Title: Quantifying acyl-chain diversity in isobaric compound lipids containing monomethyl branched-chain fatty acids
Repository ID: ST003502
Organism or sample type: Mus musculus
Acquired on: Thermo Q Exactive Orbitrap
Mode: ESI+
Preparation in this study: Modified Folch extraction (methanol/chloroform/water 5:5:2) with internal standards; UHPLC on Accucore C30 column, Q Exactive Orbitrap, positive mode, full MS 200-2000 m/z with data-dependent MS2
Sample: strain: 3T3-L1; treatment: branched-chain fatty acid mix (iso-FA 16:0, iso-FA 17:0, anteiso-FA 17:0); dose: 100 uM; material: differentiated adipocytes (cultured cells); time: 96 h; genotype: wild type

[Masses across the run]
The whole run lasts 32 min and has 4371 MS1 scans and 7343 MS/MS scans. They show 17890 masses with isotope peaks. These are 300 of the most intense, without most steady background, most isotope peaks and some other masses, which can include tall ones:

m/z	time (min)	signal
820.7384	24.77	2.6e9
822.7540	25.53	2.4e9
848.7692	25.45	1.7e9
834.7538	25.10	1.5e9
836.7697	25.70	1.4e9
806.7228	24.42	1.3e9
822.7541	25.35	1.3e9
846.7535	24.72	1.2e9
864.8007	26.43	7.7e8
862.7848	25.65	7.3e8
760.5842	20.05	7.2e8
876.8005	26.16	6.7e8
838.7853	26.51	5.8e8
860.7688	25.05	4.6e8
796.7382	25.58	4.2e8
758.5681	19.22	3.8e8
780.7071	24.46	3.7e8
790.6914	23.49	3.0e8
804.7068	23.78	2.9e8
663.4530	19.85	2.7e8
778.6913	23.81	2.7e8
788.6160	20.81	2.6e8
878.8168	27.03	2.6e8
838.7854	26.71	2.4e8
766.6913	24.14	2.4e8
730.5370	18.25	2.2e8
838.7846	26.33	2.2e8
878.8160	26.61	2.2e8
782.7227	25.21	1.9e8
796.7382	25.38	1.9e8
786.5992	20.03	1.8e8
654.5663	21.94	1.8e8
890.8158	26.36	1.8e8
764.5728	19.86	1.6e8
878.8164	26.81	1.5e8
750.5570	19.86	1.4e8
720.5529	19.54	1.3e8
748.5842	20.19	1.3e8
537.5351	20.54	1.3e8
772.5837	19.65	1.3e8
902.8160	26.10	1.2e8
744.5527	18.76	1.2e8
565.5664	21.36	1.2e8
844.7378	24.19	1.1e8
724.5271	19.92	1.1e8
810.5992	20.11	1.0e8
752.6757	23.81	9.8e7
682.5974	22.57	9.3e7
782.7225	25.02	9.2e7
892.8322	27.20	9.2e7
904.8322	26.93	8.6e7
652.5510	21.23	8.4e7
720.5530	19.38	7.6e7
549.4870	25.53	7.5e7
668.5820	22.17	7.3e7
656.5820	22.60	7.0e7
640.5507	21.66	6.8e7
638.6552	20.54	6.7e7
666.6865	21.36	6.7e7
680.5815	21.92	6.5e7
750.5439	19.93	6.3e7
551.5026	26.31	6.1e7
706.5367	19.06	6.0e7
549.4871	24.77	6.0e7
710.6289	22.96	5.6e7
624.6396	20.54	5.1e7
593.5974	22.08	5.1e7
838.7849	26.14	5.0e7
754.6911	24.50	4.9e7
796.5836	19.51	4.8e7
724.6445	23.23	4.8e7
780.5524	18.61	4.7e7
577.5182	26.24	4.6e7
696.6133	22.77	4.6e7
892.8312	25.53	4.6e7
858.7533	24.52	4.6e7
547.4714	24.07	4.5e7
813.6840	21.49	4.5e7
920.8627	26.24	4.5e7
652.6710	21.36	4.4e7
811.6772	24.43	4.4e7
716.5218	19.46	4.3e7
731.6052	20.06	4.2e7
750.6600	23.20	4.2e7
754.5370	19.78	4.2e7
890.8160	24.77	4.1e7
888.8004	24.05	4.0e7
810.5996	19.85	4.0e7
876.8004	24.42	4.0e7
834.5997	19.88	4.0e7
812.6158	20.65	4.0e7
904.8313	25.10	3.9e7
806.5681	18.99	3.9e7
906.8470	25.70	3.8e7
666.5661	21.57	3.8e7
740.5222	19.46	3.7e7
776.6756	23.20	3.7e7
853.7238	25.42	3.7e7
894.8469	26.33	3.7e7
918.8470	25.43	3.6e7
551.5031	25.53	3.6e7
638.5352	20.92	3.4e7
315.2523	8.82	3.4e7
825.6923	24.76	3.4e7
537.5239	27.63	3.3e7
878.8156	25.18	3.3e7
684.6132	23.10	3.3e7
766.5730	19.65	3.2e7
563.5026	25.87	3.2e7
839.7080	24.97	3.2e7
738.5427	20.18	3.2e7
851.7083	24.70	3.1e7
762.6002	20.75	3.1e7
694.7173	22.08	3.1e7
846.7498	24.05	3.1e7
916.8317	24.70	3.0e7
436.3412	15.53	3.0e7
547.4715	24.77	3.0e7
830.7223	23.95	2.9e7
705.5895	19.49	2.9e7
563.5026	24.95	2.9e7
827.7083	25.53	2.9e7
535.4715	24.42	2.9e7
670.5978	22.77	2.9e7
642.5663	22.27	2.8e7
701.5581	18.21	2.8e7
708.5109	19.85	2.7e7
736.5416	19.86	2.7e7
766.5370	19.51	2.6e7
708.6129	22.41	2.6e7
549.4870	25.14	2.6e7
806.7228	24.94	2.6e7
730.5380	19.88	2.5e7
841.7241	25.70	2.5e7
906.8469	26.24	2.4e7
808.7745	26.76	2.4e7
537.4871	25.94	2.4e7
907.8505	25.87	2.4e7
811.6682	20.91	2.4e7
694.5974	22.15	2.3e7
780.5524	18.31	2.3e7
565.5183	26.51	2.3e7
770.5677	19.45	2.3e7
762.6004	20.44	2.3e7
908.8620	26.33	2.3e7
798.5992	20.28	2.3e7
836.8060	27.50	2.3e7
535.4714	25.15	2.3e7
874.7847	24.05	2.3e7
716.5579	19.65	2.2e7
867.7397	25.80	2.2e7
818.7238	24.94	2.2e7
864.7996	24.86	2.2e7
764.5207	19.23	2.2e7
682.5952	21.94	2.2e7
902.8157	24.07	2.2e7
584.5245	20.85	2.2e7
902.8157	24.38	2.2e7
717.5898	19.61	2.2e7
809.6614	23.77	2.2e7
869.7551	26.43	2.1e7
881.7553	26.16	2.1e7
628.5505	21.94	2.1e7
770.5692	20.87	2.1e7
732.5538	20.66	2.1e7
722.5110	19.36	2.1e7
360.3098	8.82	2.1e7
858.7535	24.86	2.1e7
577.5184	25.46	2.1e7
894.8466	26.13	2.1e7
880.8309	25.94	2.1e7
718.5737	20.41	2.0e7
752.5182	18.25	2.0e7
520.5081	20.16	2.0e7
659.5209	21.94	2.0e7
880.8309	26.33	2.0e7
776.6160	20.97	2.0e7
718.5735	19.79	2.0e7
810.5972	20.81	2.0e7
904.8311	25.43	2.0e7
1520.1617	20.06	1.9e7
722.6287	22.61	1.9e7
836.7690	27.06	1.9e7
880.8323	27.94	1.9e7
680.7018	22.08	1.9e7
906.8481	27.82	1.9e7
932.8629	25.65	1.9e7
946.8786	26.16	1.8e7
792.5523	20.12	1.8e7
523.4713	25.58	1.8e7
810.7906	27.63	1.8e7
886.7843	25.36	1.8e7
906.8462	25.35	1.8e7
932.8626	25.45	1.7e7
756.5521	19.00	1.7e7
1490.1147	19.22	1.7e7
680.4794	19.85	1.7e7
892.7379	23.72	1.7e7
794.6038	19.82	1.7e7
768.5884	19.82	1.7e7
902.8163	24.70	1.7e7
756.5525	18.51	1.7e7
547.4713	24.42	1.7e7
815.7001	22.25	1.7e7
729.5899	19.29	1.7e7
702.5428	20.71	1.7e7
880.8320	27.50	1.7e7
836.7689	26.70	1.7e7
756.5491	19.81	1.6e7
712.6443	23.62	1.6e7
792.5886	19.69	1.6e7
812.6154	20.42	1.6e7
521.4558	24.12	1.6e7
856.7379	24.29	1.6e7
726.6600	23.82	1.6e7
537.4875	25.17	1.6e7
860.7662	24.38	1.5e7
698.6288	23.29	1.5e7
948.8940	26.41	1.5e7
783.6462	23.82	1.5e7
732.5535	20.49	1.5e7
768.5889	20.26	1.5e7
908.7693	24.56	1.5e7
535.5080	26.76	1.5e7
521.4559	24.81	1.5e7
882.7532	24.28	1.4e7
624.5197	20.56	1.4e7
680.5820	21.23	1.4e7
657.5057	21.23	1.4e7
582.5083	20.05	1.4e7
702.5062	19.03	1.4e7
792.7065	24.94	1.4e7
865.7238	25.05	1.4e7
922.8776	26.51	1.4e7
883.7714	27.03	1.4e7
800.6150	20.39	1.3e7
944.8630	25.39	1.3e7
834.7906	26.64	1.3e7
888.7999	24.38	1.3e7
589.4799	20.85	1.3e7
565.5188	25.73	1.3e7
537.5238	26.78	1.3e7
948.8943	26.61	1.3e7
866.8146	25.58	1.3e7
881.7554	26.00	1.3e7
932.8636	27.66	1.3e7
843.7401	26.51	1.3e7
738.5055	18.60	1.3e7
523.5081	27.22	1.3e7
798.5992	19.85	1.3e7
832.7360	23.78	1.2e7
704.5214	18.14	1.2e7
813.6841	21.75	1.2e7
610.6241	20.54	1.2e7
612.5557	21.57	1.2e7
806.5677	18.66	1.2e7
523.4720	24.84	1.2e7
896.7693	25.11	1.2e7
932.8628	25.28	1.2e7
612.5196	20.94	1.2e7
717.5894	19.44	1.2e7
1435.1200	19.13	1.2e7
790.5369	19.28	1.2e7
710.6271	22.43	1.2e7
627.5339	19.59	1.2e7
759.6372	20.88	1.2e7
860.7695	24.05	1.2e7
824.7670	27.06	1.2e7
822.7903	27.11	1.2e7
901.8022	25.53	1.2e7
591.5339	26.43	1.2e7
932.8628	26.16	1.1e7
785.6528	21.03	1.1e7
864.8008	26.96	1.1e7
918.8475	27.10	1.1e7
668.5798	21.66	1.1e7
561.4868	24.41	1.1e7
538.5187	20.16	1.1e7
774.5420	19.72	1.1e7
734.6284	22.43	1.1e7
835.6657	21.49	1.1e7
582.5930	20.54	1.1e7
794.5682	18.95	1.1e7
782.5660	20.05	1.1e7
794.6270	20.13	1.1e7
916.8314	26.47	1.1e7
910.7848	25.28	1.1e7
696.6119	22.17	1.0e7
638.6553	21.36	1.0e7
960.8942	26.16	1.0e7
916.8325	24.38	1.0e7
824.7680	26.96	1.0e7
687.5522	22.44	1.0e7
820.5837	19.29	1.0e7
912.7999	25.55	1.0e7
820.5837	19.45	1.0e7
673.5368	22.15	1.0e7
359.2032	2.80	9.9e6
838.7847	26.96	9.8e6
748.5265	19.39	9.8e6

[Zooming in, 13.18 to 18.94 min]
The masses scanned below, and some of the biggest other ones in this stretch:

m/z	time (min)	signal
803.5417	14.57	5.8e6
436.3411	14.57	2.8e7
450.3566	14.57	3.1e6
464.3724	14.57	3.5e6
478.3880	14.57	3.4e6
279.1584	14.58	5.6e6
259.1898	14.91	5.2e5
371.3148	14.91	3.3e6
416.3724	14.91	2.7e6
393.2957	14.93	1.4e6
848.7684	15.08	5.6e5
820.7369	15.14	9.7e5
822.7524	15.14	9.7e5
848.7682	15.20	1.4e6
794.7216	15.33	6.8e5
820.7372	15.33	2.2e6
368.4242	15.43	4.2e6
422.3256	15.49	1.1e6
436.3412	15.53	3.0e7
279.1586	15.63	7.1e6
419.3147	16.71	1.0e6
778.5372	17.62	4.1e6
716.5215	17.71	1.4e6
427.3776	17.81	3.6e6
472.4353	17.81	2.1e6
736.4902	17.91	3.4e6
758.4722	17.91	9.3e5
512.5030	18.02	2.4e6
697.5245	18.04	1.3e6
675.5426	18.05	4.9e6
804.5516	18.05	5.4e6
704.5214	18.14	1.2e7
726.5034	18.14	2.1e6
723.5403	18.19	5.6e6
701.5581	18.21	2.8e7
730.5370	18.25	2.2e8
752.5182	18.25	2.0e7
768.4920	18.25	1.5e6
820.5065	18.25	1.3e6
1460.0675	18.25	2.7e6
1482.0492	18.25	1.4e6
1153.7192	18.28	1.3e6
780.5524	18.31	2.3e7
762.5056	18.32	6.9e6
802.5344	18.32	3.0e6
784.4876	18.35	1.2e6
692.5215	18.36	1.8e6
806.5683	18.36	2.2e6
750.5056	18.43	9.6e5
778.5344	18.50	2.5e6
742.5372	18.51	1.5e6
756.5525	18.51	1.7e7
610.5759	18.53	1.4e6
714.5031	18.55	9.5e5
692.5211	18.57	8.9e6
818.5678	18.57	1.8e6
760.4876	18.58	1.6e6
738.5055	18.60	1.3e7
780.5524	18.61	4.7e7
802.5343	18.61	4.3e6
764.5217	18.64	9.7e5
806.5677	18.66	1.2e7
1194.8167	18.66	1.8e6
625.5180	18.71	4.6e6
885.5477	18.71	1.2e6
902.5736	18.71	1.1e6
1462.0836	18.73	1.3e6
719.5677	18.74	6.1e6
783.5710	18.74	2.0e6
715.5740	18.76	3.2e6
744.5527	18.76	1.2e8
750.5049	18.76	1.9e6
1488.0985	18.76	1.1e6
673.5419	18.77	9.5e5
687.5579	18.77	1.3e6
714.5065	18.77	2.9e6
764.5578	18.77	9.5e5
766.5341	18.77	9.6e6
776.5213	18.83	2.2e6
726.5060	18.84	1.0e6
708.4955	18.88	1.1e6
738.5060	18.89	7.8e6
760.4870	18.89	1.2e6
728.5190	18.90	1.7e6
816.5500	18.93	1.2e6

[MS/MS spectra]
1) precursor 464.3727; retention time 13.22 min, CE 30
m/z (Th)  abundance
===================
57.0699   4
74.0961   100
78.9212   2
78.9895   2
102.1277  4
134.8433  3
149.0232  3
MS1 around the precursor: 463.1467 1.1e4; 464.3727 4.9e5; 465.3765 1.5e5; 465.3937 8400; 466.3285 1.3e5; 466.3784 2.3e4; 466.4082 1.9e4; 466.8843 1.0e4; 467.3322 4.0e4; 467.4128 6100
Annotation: Tentative composition C28H50NO4+.
Annotated peaks: 74.0961 C4H12N+

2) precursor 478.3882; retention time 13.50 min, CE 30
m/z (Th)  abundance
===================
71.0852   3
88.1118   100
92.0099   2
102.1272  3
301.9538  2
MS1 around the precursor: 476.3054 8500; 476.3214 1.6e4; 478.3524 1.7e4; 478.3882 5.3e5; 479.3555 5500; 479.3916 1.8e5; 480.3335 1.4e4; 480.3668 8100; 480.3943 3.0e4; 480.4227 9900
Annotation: Tentative composition C29H52NO4+. Likely class: Steroids and steroid derivatives.
Annotated peaks: 88.1118 C5H14N+

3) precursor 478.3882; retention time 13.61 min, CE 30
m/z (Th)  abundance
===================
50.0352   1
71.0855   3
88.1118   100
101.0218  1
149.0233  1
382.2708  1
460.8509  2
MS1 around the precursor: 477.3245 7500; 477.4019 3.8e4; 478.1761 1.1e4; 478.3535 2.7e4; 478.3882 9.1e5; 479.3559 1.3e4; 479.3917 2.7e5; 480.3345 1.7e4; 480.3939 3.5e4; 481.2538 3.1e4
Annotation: Tentative composition C29H52NO4+.
Annotated peaks: 88.1118 C5H14N+

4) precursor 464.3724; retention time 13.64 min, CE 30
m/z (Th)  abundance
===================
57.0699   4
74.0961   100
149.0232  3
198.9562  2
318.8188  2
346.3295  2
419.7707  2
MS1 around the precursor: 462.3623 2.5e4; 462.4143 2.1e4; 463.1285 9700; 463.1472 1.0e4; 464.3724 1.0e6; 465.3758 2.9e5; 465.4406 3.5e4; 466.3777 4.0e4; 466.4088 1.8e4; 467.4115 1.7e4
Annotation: Tentative composition C28H50NO4+.
Annotated peaks: 74.0961 C4H12N+

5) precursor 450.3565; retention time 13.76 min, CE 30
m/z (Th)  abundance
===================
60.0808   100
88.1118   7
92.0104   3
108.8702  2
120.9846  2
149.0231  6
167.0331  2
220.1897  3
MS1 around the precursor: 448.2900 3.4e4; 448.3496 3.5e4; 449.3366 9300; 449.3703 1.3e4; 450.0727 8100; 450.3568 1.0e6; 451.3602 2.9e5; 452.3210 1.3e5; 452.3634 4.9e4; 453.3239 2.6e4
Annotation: The ion is C27H48NO4+.
Annotated peaks: 60.0808 C3H10N+; 88.1118 C5H14N+; 149.0231 C8H5O3+

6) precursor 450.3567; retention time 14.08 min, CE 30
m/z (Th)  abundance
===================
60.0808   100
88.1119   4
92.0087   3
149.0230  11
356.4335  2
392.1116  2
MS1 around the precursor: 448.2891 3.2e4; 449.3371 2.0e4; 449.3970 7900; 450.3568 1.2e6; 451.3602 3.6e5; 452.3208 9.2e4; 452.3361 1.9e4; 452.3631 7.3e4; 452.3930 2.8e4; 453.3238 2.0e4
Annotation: The ion is C27H48NO4+. A better scan would help confirm this.
Annotated peaks: 60.0808 C3H10N+; 149.0230 C8H5O3+

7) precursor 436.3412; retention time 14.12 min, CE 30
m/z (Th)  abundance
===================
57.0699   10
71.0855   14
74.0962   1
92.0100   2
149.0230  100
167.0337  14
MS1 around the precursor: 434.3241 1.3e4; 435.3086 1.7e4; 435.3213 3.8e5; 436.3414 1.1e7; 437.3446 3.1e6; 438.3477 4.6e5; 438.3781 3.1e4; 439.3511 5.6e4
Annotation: Ion C26H46NO4+, likely [M+NH4]+ of C26H42O4; structure open. Likely class: Benzene and substituted derivatives.
Annotated peaks: 57.0699 C4H9+; 71.0855 C5H11+; 149.0230 C8H5O3+; 167.0337 C8H7O4+
Structure candidates for C26H42O4 [M+NH4]+, most likely first: Dinonyl phthalate, CCCCCCCCCOC(=O)c1ccccc1C(=O)OCCCCCCCCC, p=11%; Octyl decyl phthalate, CCCCCCCCCCOC(=O)c1ccccc1C(=O)OCCCCCCCC, p=5%; 1-O-heptyl 2-O-undecyl benzene-1,2-dicarboxylate, CCCCCCCCCCCOC(=O)c1ccccc1C(=O)OCCCCCCC, p=4%; bis(2-ethylheptyl) benzene-1,2-dicarboxylate, CCCCCC(CC)COC(=O)c1ccccc1C(=O)OCC(CC)CCCCC, p=3%; none of these, p=77%

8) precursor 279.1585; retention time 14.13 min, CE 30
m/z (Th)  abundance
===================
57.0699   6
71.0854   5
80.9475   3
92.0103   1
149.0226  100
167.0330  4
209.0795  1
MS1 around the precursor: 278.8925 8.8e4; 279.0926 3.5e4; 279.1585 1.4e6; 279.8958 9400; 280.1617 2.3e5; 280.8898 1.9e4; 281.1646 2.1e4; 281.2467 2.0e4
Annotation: Tentatively MEHP, CCCCC(CC)COC(=O)c1ccccc1C(=O)O (C16H22O4, [M+H]+). Likely class: Benzene and substituted derivatives.
Annotated peaks: 57.0699 C4H9+; 71.0854 C5H11+; 149.0226 C8H5O3+ loss of C8H18O; 167.0330 C8H7O4+ loss of C8H16
Structure candidates for C16H22O4 [M+H]+, most likely first: MEHP, CCCCC(CC)COC(=O)c1ccccc1C(=O)O, p=66%; Octyl hydrogen phthalate, CCCCCCCCOC(=O)c1ccccc1C(=O)O, p=4%; none of these, p=30%

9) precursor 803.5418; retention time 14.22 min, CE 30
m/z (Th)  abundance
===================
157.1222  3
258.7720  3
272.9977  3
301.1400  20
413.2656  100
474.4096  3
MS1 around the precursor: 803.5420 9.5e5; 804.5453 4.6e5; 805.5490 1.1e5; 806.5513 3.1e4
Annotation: Tentative composition C48H76NaO8+.
Annotated peaks: 301.1400 C16H22NaO4+; 413.2656 C24H38NaO4+

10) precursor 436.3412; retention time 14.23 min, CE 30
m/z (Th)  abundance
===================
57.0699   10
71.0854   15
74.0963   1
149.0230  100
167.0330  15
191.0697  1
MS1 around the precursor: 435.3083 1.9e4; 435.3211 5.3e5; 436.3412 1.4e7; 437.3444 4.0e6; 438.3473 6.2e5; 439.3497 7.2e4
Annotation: Ion C26H46NO4+, likely [M+NH4]+ of C26H42O4; structure open. Likely class: Benzene and substituted derivatives.
Annotated peaks: 57.0699 C4H9+; 71.0854 C5H11+; 149.0230 C8H5O3+; 167.0330 C8H7O4+
Structure candidates for C26H42O4 [M+NH4]+, most likely first: Dinonyl phthalate, CCCCCCCCCOC(=O)c1ccccc1C(=O)OCCCCCCCCC, p=11%; Octyl decyl phthalate, CCCCCCCCCCOC(=O)c1ccccc1C(=O)OCCCCCCCC, p=5%; 1-O-heptyl 2-O-undecyl benzene-1,2-dicarboxylate, CCCCCCCCCCCOC(=O)c1ccccc1C(=O)OCCCCCCC, p=4%; bis(2-ethylheptyl) benzene-1,2-dicarboxylate, CCCCCC(CC)COC(=O)c1ccccc1C(=O)OCC(CC)CCCCC, p=3%; none of these, p=77%

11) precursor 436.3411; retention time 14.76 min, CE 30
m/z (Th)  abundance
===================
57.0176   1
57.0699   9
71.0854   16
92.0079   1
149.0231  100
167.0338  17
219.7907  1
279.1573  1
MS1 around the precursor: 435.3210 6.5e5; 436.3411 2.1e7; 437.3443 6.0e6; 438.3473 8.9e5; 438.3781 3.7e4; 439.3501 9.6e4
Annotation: Ion C26H46NO4+, likely [M+NH4]+ of C26H42O4; structure open. Likely class: Benzene and substituted derivatives.
Annotated peaks: 57.0699 C4H9+; 71.0854 C5H11+; 149.0231 C8H5O3+; 167.0338 C8H7O4+
Structure candidates for C26H42O4 [M+NH4]+, most likely first: Dinonyl phthalate, CCCCCCCCCOC(=O)c1ccccc1C(=O)OCCCCCCCCC, p=11%; Octyl decyl phthalate, CCCCCCCCCCOC(=O)c1ccccc1C(=O)OCCCCCCCC, p=5%; 1-O-heptyl 2-O-undecyl benzene-1,2-dicarboxylate, CCCCCCCCCCCOC(=O)c1ccccc1C(=O)OCCCCCCC, p=4%; bis(2-ethylheptyl) benzene-1,2-dicarboxylate, CCCCCC(CC)COC(=O)c1ccccc1C(=O)OCC(CC)CCCCC, p=3%; none of these, p=77%

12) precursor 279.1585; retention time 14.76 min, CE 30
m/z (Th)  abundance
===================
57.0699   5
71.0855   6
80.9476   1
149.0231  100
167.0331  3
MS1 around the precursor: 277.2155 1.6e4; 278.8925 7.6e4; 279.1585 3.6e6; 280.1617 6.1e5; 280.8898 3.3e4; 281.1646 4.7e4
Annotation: Tentatively MEHP, CCCCC(CC)COC(=O)c1ccccc1C(=O)O (C16H22O4, [M+H]+). Likely class: Benzene and substituted derivatives.
Annotated peaks: 57.0699 C4H9+; 71.0855 C5H11+; 149.0231 C8H5O3+ loss of C8H18O
Structure candidates for C16H22O4 [M+H]+, most likely first: MEHP, CCCCC(CC)COC(=O)c1ccccc1C(=O)O, p=66%; Octyl hydrogen phthalate, CCCCCCCCOC(=O)c1ccccc1C(=O)O, p=4%; none of these, p=30%

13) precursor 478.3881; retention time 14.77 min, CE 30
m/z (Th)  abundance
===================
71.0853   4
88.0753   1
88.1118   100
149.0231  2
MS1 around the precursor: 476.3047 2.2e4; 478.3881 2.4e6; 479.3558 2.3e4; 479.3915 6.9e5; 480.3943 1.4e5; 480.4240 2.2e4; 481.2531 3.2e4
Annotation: Tentative composition C29H52NO4+.
Annotated peaks: 71.0853 C5H11+; 88.1118 C5H14N+

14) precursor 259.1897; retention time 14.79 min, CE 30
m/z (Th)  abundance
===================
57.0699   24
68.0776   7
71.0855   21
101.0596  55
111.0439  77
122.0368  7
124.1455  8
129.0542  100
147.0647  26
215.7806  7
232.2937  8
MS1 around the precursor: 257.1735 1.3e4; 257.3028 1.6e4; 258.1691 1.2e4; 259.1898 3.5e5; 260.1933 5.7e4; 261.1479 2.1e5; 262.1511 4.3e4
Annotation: [M+H]+ of C14H26O4; probably Mono(2-ethylhexyl) adipate, CCCCC(CC)COC(=O)CCCCC(=O)O or a near isomer. Likely class: Fatty Acyls.
Annotated peaks: 57.0699 C4H9+; 71.0855 C5H11+ loss of C9H16O4; 101.0596 C5H9O2+ loss of C9H18O2; 111.0439 C6H7O2+; 129.0542 C6H9O3+ loss of C8H18O; 147.0647 C6H11O4+ loss of C8H16
Structure candidates for C14H26O4 [M+H]+, most likely first: Mono(2-ethylhexyl) adipate, CCCCC(CC)COC(=O)CCCCC(=O)O, p=40%; Diisobutyl adipate, CC(C)COC(=O)CCCCC(=O)OCC(C)C, p=4%; none of these, p=56%

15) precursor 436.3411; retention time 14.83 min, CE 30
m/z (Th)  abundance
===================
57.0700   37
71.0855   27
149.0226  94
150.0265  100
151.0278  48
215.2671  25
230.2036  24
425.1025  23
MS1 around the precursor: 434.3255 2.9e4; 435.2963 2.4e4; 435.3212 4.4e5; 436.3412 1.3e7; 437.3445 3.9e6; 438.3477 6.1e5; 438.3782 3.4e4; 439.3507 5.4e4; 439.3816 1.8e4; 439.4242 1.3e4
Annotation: The ion is C26H46NO4+. A better scan would help confirm this.

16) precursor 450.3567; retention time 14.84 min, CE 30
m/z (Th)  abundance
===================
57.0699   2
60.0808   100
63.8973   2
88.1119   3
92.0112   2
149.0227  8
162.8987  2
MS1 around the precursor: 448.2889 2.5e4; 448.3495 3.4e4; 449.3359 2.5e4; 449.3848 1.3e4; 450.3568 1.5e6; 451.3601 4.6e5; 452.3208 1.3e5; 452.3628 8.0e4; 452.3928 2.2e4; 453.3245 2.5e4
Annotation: The ion is C27H48NO4+. A better scan would help confirm this.
Annotated peaks: 60.0808 C3H10N+; 149.0227 C8H5O3+

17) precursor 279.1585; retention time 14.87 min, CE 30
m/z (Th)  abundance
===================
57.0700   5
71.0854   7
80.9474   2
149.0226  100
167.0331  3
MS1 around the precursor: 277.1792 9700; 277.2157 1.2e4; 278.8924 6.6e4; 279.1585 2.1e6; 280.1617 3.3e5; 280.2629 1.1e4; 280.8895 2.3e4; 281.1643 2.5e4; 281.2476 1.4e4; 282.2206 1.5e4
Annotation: Tentatively MEHP, CCCCC(CC)COC(=O)c1ccccc1C(=O)O (C16H22O4, [M+H]+). Likely class: Benzene and substituted derivatives.
Annotated peaks: 57.0700 C4H9+; 71.0854 C5H11+; 149.0226 C8H5O3+ loss of C8H18O
Structure candidates for C16H22O4 [M+H]+, most likely first: MEHP, CCCCC(CC)COC(=O)c1ccccc1C(=O)O, p=66%; Octyl hydrogen phthalate, CCCCCCCCOC(=O)c1ccccc1C(=O)O, p=4%; none of these, p=30%

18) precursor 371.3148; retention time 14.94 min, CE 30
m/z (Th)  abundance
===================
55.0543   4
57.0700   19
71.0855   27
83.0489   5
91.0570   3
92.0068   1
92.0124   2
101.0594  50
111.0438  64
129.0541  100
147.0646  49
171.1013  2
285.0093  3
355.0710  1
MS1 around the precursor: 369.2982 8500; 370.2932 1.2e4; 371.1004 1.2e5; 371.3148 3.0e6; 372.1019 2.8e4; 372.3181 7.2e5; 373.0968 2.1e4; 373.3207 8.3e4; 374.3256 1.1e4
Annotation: Di(2-ethylhexyl) adipate, C22H42O4, [M+H]+, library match (level 2). SMILES CCCCC(CC)COC(=O)CCCCC(=O)OCC(CC)CCCC. Belongs to Lipids and lipid-like molecules > Fatty Acyls.
Annotated peaks: 55.0543 C4H7+; 57.0700 C4H9+ (*CCCC); 71.0855 C5H11+; 83.0489 C5H7O+; 101.0594 C5H9O2+; 111.0438 C6H7O2+; 129.0541 C6H9O3+; 147.0646 C6H11O4+

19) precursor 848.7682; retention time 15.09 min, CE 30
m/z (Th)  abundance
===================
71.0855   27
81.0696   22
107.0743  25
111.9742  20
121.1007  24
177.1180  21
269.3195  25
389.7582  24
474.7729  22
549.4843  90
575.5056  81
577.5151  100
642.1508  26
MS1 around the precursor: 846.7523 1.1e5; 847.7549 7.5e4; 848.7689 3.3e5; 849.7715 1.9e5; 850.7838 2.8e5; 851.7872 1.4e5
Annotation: triacylglycerol; TG 50:2; C53H98O6; [M+NH4]+.
Annotated peaks: 71.0855 C5H11+; 81.0696 C6H9+; 121.1007 C9H13+; 269.3195 C19H41+

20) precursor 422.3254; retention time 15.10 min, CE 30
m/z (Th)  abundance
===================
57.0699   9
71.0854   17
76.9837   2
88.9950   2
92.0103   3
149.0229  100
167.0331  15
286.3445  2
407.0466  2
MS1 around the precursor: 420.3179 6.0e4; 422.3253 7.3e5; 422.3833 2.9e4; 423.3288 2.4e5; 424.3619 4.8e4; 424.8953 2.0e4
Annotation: Ion C25H44NO4+, likely [M+NH4]+ of C25H40O4; structure open. Likely class: Benzene and substituted derivatives.
Annotated peaks: 57.0699 C4H9+; 71.0854 C5H11+; 149.0229 C8H5O3+; 167.0331 C8H7O4+

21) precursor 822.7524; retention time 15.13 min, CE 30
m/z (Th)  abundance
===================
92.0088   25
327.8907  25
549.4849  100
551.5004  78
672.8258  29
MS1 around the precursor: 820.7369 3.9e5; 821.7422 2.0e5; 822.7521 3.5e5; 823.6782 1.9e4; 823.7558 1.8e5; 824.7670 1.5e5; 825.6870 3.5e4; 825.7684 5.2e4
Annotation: triacylglycerol; TG 48:1; C51H96O6; [M+NH4]+.
Annotated peaks: 549.4849 C35H65O4+; 551.5004 C35H67O4+

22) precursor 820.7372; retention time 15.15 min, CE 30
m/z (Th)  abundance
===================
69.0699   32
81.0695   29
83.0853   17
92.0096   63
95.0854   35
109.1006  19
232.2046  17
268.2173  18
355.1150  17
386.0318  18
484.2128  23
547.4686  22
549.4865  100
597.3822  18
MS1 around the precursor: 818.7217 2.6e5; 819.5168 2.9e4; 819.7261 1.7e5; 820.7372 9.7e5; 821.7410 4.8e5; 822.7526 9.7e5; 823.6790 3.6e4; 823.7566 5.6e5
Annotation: triacylglycerol; TG 48:2; C51H94O6; [M+NH4]+.
Annotated peaks: 69.0699 C5H9+; 81.0695 C6H9+; 83.0853 C6H11+; 95.0854 C7H11+; 109.1006 C8H13+; 232.2046 C16H26N+; 268.2173 C20H28+•; 549.4865 C35H65O4+

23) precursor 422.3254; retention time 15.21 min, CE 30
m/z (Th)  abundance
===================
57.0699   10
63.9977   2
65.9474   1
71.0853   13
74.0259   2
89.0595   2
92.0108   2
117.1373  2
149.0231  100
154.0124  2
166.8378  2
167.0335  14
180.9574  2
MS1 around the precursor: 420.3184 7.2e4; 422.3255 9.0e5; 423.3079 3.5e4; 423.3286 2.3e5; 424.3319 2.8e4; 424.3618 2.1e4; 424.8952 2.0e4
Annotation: Ion C25H44NO4+, likely [M+NH4]+ of C25H40O4; structure open.
Annotated peaks: 57.0699 C4H9+; 71.0853 C5H11+; 149.0231 C8H5O3+; 167.0335 C8H7O4+

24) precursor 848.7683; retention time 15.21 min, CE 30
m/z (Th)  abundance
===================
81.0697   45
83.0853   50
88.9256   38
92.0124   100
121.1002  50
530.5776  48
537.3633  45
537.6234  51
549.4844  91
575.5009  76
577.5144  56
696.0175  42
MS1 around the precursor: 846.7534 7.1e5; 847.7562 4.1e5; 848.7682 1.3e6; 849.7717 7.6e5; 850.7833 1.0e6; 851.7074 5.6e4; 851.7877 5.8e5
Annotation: The ion is C53H102NO6+.
Annotated peaks: 81.0697 C6H9+; 83.0853 C6H11+; 121.1002 C9H13+; 549.4844 C35H65O4+; 575.5009 C37H67O4+

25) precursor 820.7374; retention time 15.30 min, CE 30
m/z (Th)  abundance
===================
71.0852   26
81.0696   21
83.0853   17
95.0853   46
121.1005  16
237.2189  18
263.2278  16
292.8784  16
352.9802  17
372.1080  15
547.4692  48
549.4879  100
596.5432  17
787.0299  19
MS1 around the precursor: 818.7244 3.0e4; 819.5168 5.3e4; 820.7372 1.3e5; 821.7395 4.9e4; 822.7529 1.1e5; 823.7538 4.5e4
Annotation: Lipid: TG 48:2 (C51H94O6, [M+NH4]+).
Annotated peaks: 71.0852 C5H11+; 81.0696 C6H9+; 83.0853 C6H11+; 95.0853 C7H11+; 121.1005 C9H13+; 547.4692 C35H63O4+; 549.4879 C35H65O4+

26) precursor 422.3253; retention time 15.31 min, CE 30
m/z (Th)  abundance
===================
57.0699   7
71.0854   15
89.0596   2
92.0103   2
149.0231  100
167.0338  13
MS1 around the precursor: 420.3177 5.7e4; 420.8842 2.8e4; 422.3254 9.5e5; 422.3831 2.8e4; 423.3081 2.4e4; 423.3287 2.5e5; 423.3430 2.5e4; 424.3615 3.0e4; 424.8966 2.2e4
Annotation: Ion C25H44NO4+, likely [M+NH4]+ of C25H40O4; structure open. Likely class: Benzene and substituted derivatives.
Annotated peaks: 57.0699 C4H9+; 71.0854 C5H11+; 149.0231 C8H5O3+; 167.0338 C8H7O4+

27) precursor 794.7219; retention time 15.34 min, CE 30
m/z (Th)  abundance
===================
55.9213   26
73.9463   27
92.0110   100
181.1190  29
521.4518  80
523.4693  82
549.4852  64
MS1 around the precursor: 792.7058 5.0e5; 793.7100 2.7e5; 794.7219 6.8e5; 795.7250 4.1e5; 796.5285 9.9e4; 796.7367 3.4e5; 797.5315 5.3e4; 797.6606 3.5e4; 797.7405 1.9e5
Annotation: triacylglycerol; TG 46:1; C49H92O6; [M+NH4]+. Only the total of carbons and double bonds is known.
Annotated peaks: 523.4693 C33H63O4+; 549.4852 C35H65O4+

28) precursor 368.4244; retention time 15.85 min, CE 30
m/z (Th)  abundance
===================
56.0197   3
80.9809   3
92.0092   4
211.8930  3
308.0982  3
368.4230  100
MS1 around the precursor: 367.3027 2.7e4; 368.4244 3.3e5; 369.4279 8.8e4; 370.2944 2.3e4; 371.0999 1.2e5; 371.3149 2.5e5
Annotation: Tentative composition C25H54N+.

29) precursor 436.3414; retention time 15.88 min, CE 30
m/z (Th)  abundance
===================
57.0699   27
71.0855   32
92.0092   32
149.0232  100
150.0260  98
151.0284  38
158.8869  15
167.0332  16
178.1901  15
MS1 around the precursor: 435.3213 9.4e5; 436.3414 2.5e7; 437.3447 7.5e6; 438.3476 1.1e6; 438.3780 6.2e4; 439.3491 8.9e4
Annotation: Tentatively Diisononyl phthalate, CC(C)CCCCCCOC(=O)c1ccccc1C(=O)OCCCCCCC(C)C or a related isomer (C26H42O4, [M+NH4]+).
Annotated peaks: 57.0699 C4H9+; 71.0855 C5H11+; 149.0232 C8H5O3+; 167.0332 C8H7O4+
Structure candidates for C26H42O4 [M+NH4]+, most likely first: Diisononyl phthalate, CC(C)CCCCCCOC(=O)c1ccccc1C(=O)OCCCCCCC(C)C, p=17%; bis(3,5,5-trimethylhexyl) benzene-1,4-dicarboxylate, CC(CCOC(=O)c1ccc(C(=O)OCCC(C)CC(C)(C)C)cc1)CC(C)(C)C, p=5%; bis(3,5,5-trimethylhexyl) benzene-1,3-dicarboxylate, CC(CCOC(=O)c1cccc(C(=O)OCCC(C)CC(C)(C)C)c1)CC(C)(C)C, p=4%; bis(2-ethylheptyl) benzene-1,2-dicarboxylate, CCCCCC(CC)COC(=O)c1ccccc1C(=O)OCC(CC)CCCCC, p=3%; bis(7-methyloctyl) benzene-1,3-dicarboxylate, CC(C)CCCCCCOC(=O)c1cccc(C(=O)OCCCCCCC(C)C)c1, p=3%; none of these, p=68%

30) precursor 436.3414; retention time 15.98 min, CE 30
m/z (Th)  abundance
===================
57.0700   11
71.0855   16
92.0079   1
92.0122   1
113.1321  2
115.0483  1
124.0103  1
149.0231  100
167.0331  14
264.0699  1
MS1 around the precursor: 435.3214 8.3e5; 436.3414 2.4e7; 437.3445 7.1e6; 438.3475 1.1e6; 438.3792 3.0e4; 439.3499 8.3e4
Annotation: Ion C26H46NO4+, likely [M+NH4]+ of C26H42O4; structure open. Likely class: Benzene and substituted derivatives.
Annotated peaks: 57.0700 C4H9+; 71.0855 C5H11+; 149.0231 C8H5O3+; 167.0331 C8H7O4+
Structure candidates for C26H42O4 [M+NH4]+, most likely first: Dinonyl phthalate, CCCCCCCCCOC(=O)c1ccccc1C(=O)OCCCCCCCCC, p=11%; Octyl decyl phthalate, CCCCCCCCCCOC(=O)c1ccccc1C(=O)OCCCCCCCC, p=5%; 1-O-heptyl 2-O-undecyl benzene-1,2-dicarboxylate, CCCCCCCCCCCOC(=O)c1ccccc1C(=O)OCCCCCCC, p=4%; bis(2-ethylheptyl) benzene-1,2-dicarboxylate, CCCCCC(CC)COC(=O)c1ccccc1C(=O)OCC(CC)CCCCC, p=3%; none of these, p=77%

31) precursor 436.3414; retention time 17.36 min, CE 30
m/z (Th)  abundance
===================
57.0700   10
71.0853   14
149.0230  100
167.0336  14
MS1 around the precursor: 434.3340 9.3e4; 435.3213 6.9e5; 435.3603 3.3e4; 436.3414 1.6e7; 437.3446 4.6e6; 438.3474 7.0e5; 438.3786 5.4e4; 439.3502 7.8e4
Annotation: Ion C26H46NO4+, likely [M+NH4]+ of C26H42O4; structure open. Likely class: Benzene and substituted derivatives.
Annotated peaks: 57.0700 C4H9+; 71.0853 C5H11+; 149.0230 C8H5O3+; 167.0336 C8H7O4+
Structure candidates for C26H42O4 [M+NH4]+, most likely first: Dinonyl phthalate, CCCCCCCCCOC(=O)c1ccccc1C(=O)OCCCCCCCCC, p=11%; Octyl decyl phthalate, CCCCCCCCCCOC(=O)c1ccccc1C(=O)OCCCCCCCC, p=5%; 1-O-heptyl 2-O-undecyl benzene-1,2-dicarboxylate, CCCCCCCCCCCOC(=O)c1ccccc1C(=O)OCCCCCCC, p=4%; bis(2-ethylheptyl) benzene-1,2-dicarboxylate, CCCCCC(CC)COC(=O)c1ccccc1C(=O)OCC(CC)CCCCC, p=3%; none of these, p=77%

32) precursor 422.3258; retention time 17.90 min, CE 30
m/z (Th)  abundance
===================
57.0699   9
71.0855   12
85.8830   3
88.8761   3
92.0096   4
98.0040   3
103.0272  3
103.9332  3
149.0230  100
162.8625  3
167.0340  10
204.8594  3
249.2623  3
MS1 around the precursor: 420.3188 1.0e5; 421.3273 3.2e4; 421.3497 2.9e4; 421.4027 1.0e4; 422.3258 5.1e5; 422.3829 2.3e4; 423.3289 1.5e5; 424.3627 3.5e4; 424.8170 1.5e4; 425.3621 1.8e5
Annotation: Ion C25H44NO4+, likely [M+NH4]+ of C25H40O4; structure open.
Annotated peaks: 57.0699 C4H9+; 71.0855 C5H11+; 149.0230 C8H5O3+; 167.0340 C8H7O4+

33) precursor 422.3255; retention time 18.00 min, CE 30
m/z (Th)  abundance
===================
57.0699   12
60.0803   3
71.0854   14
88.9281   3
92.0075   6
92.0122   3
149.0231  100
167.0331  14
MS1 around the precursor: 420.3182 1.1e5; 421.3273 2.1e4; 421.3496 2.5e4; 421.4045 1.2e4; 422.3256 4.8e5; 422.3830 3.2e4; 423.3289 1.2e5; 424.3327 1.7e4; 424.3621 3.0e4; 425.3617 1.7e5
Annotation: Ion C25H44NO4+, likely [M+NH4]+ of C25H40O4; structure open.
Annotated peaks: 57.0699 C4H9+; 71.0854 C5H11+; 149.0231 C8H5O3+; 167.0331 C8H7O4+

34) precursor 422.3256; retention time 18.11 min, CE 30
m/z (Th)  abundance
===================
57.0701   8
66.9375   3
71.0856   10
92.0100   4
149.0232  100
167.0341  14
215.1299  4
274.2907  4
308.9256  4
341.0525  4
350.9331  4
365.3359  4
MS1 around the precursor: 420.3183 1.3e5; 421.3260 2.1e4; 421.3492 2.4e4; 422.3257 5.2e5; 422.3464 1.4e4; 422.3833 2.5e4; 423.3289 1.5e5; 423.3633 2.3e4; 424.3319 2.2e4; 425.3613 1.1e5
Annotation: Ion C25H44NO4+, likely [M+NH4]+ of C25H40O4; structure open. Likely class: Benzene and substituted derivatives.
Annotated peaks: 57.0701 C4H9+; 71.0856 C5H11+; 149.0232 C8H5O3+; 167.0341 C8H7O4+

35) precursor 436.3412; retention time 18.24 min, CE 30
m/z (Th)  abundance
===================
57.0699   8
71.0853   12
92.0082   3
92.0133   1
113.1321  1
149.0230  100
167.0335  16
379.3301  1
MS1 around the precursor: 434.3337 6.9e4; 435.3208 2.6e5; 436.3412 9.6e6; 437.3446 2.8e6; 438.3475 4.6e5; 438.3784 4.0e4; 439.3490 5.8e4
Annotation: Ion C26H46NO4+, likely [M+NH4]+ of C26H42O4; structure open. Likely class: Benzene and substituted derivatives.
Annotated peaks: 57.0699 C4H9+; 71.0853 C5H11+; 149.0230 C8H5O3+; 167.0335 C8H7O4+
Structure candidates for C26H42O4 [M+NH4]+, most likely first: Dinonyl phthalate, CCCCCCCCCOC(=O)c1ccccc1C(=O)OCCCCCCCCC, p=11%; Octyl decyl phthalate, CCCCCCCCCCOC(=O)c1ccccc1C(=O)OCCCCCCCC, p=5%; 1-O-heptyl 2-O-undecyl benzene-1,2-dicarboxylate, CCCCCCCCCCCOC(=O)c1ccccc1C(=O)OCCCCCCC, p=4%; bis(2-ethylheptyl) benzene-1,2-dicarboxylate, CCCCCC(CC)COC(=O)c1ccccc1C(=O)OCC(CC)CCCCC, p=3%; none of these, p=77%

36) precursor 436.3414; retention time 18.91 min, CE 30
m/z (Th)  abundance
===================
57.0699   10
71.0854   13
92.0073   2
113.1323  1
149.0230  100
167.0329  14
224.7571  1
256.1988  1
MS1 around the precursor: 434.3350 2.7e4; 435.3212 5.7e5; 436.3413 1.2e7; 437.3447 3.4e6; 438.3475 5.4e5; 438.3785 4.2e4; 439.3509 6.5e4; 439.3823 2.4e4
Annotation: Ion C26H46NO4+, likely [M+NH4]+ of C26H42O4; structure open. Likely class: Benzene and substituted derivatives.
Annotated peaks: 57.0699 C4H9+; 71.0854 C5H11+; 149.0230 C8H5O3+; 167.0329 C8H7O4+
Structure candidates for C26H42O4 [M+NH4]+, most likely first: Dinonyl phthalate, CCCCCCCCCOC(=O)c1ccccc1C(=O)OCCCCCCCCC, p=11%; Octyl decyl phthalate, CCCCCCCCCCOC(=O)c1ccccc1C(=O)OCCCCCCCC, p=5%; 1-O-heptyl 2-O-undecyl benzene-1,2-dicarboxylate, CCCCCCCCCCCOC(=O)c1ccccc1C(=O)OCCCCCCC, p=4%; bis(2-ethylheptyl) benzene-1,2-dicarboxylate, CCCCCC(CC)COC(=O)c1ccccc1C(=O)OCC(CC)CCCCC, p=3%; none of these, p=77%

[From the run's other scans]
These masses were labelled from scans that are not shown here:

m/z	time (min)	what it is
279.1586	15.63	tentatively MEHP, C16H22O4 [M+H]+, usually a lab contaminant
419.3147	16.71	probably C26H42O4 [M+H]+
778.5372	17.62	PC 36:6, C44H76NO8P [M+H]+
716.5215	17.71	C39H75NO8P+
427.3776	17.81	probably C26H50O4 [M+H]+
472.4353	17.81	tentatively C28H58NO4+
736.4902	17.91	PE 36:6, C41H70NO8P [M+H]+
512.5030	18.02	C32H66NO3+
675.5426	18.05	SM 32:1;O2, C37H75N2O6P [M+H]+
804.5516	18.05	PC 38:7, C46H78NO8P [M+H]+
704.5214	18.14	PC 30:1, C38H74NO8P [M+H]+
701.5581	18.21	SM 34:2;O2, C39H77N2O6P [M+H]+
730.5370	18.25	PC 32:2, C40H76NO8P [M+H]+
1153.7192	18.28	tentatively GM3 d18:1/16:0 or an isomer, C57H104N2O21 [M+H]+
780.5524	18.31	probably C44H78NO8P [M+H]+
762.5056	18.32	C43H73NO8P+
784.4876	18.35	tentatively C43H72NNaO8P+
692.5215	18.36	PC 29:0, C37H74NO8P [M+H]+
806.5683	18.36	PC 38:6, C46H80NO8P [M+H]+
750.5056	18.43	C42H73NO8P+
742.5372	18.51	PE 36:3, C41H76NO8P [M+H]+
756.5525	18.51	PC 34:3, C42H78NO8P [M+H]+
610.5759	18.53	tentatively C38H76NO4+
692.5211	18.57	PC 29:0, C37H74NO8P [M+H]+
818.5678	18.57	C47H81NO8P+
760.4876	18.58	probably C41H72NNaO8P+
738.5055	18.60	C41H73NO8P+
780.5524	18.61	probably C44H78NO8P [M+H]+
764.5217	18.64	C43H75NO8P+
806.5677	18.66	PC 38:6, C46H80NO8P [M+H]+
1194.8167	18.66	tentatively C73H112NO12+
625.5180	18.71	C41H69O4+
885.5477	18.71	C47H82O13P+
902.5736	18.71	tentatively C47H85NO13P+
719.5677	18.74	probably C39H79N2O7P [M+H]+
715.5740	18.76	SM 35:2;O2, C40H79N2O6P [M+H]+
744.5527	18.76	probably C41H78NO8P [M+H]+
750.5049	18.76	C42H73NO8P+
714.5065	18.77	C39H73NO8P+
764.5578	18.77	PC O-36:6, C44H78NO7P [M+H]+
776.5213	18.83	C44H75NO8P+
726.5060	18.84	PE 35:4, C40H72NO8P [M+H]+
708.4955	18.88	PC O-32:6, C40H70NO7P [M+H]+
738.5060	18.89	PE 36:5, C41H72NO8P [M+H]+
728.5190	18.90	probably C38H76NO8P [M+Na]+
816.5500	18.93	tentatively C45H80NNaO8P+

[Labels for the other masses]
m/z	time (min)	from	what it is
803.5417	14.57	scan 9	tentatively C48H76NaO8+
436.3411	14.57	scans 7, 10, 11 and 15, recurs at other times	probably C26H42O4 [M+NH4]+ (perhaps background, or a peak's tail)
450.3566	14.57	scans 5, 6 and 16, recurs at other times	C27H48NO4+ (perhaps background, or a peak's tail)
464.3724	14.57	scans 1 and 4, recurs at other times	tentatively C28H50NO4+ (perhaps background, or a peak's tail)
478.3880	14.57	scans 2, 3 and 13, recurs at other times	tentatively C29H52NO4+ (perhaps background, or a peak's tail)
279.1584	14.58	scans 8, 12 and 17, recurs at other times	tentatively MEHP, C16H22O4 [M+H]+, usually a lab contaminant (perhaps background, or a peak's tail)
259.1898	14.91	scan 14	likely Mono(2-ethylhexyl) adipate or an isomer, C14H26O4 [M+H]+, usually a lab contaminant
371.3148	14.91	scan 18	putatively Di(2-ethylhexyl) adipate, C22H42O4 [M+H]+, usually a lab contaminant
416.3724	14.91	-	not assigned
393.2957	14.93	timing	probably [M+Na]+ of the molecule that gives 371.3148 (putatively Di(2-ethylhexyl) adipate), usually a lab contaminant
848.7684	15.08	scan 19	TG 50:2, C53H98O6 [M+NH4]+
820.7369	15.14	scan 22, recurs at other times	TG 48:2, C51H94O6 [M+NH4]+ (perhaps background, or a peak's tail)
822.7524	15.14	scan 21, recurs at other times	TG 48:1, C51H96O6 [M+NH4]+ (perhaps background, or a peak's tail)
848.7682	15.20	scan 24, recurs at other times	C53H102NO6+ (perhaps background, or a peak's tail)
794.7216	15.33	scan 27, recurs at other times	TG 46:1, C49H92O6 [M+NH4]+ (perhaps background, or a peak's tail)
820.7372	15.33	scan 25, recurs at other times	TG 48:2, C51H94O6 [M+NH4]+ (perhaps background, or a peak's tail)
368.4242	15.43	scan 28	tentatively C25H54N+
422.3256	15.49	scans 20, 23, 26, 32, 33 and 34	probably C25H40O4 [M+NH4]+
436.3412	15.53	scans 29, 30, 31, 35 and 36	tentatively Diisononyl phthalate or an isomer, C26H42O4 [M+NH4]+, usually a lab contaminant
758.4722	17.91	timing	probably [M+Na]+ of the molecule that gives 736.4902 (PE 36:6)
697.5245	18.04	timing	probably [M+Na]+ of the molecule that gives 675.5426 (SM 32:1;O2)
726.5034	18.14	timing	probably [M+Na]+ of the molecule that gives 704.5214 (PC 30:1)
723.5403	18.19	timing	probably [M+Na]+ of the molecule that gives 701.5581 (SM 34:2;O2)
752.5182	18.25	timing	probably [M+Na]+ of the molecule that gives 730.5370 (PC 32:2)
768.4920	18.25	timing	probably [M+K]+ of the molecule that gives 730.5370 (PC 32:2)
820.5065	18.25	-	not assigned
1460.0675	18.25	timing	probably [2M+H]+ of the molecule that gives 730.5370 (PC 32:2)
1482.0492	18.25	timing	probably [2M+Na]+ of the molecule that gives 730.5370 (PC 32:2)
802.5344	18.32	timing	probably [M+Na]+ of the molecule that gives 780.5524 (C44H78NO8P)
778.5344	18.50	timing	probably [M+Na]+ of the molecule that gives 756.5525 (PC 34:3)
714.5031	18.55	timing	probably [M+Na]+ of the molecule that gives 692.5211 (PC 29:0)
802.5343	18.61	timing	probably [M+Na]+ of the molecule that gives 780.5524 (C44H78NO8P)
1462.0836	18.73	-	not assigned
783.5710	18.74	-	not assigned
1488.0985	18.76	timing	probably [2M+H]+ of the molecule that gives 744.5527 (C41H78NO8P)
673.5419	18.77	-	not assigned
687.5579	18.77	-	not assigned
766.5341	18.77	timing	probably [M+Na]+ of the molecule that gives 744.5527 (C41H78NO8P)
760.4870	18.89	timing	probably [M+Na]+ of the molecule that gives 738.5060 (PE 36:5)

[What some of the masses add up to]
- At 14.91 min, 2 masses probably come from one molecule, putatively Di(2-ethylhexyl) adipate (C22H42O4), usually a lab contaminant: 371.3148 [M+H]+ and 393.2957 [M+Na]+.
- At 17.91 min, 2 masses probably come from one molecule, PE 36:6 (C41H70NO8P): 736.4902 [M+H]+ and 758.4722 [M+Na]+.
- At 18.05 min, 2 masses probably come from one molecule, SM 32:1;O2 (C37H75N2O6P): 675.5426 [M+H]+ and 697.5245 [M+Na]+.
- At 18.14 min, 2 masses probably come from one molecule, PC 30:1 (C38H74NO8P): 704.5214 [M+H]+ and 726.5034 [M+Na]+.
- At 18.21 min, 2 masses probably come from one molecule, SM 34:2;O2 (C39H77N2O6P): 701.5581 [M+H]+ and 723.5403 [M+Na]+.
- At 18.25 min, 5 masses probably come from one molecule, PC 32:2 (C40H76NO8P): 730.5370 [M+H]+, 752.5182 [M+Na]+, 768.4920 [M+K]+, 1460.0675 [2M+H]+ and 1482.0492 [2M+Na]+.
- At 18.31 min, 2 masses probably come from one molecule, C44H78NO8P: 780.5524 [M+H]+ and 802.5344 [M+Na]+.
- At 18.51 min, 2 masses probably come from one molecule, PC 34:3 (C42H78NO8P): 756.5525 [M+H]+ and 778.5344 [M+Na]+.
- At 18.57 min, 2 masses probably come from one molecule, PC 29:0 (C37H74NO8P): 692.5211 [M+H]+ and 714.5031 [M+Na]+.
- At 18.61 min, 2 masses probably come from one molecule, C44H78NO8P: 780.5524 [M+H]+ and 802.5343 [M+Na]+.
- At 18.76 min, 3 masses probably come from one molecule, C41H78NO8P: 744.5527 [M+H]+, 766.5341 [M+Na]+ and 1488.0985 [2M+H]+.
- At 18.89 min, 2 masses probably come from one molecule, PE 36:5 (C41H72NO8P): 738.5060 [M+H]+ and 760.4870 [M+Na]+.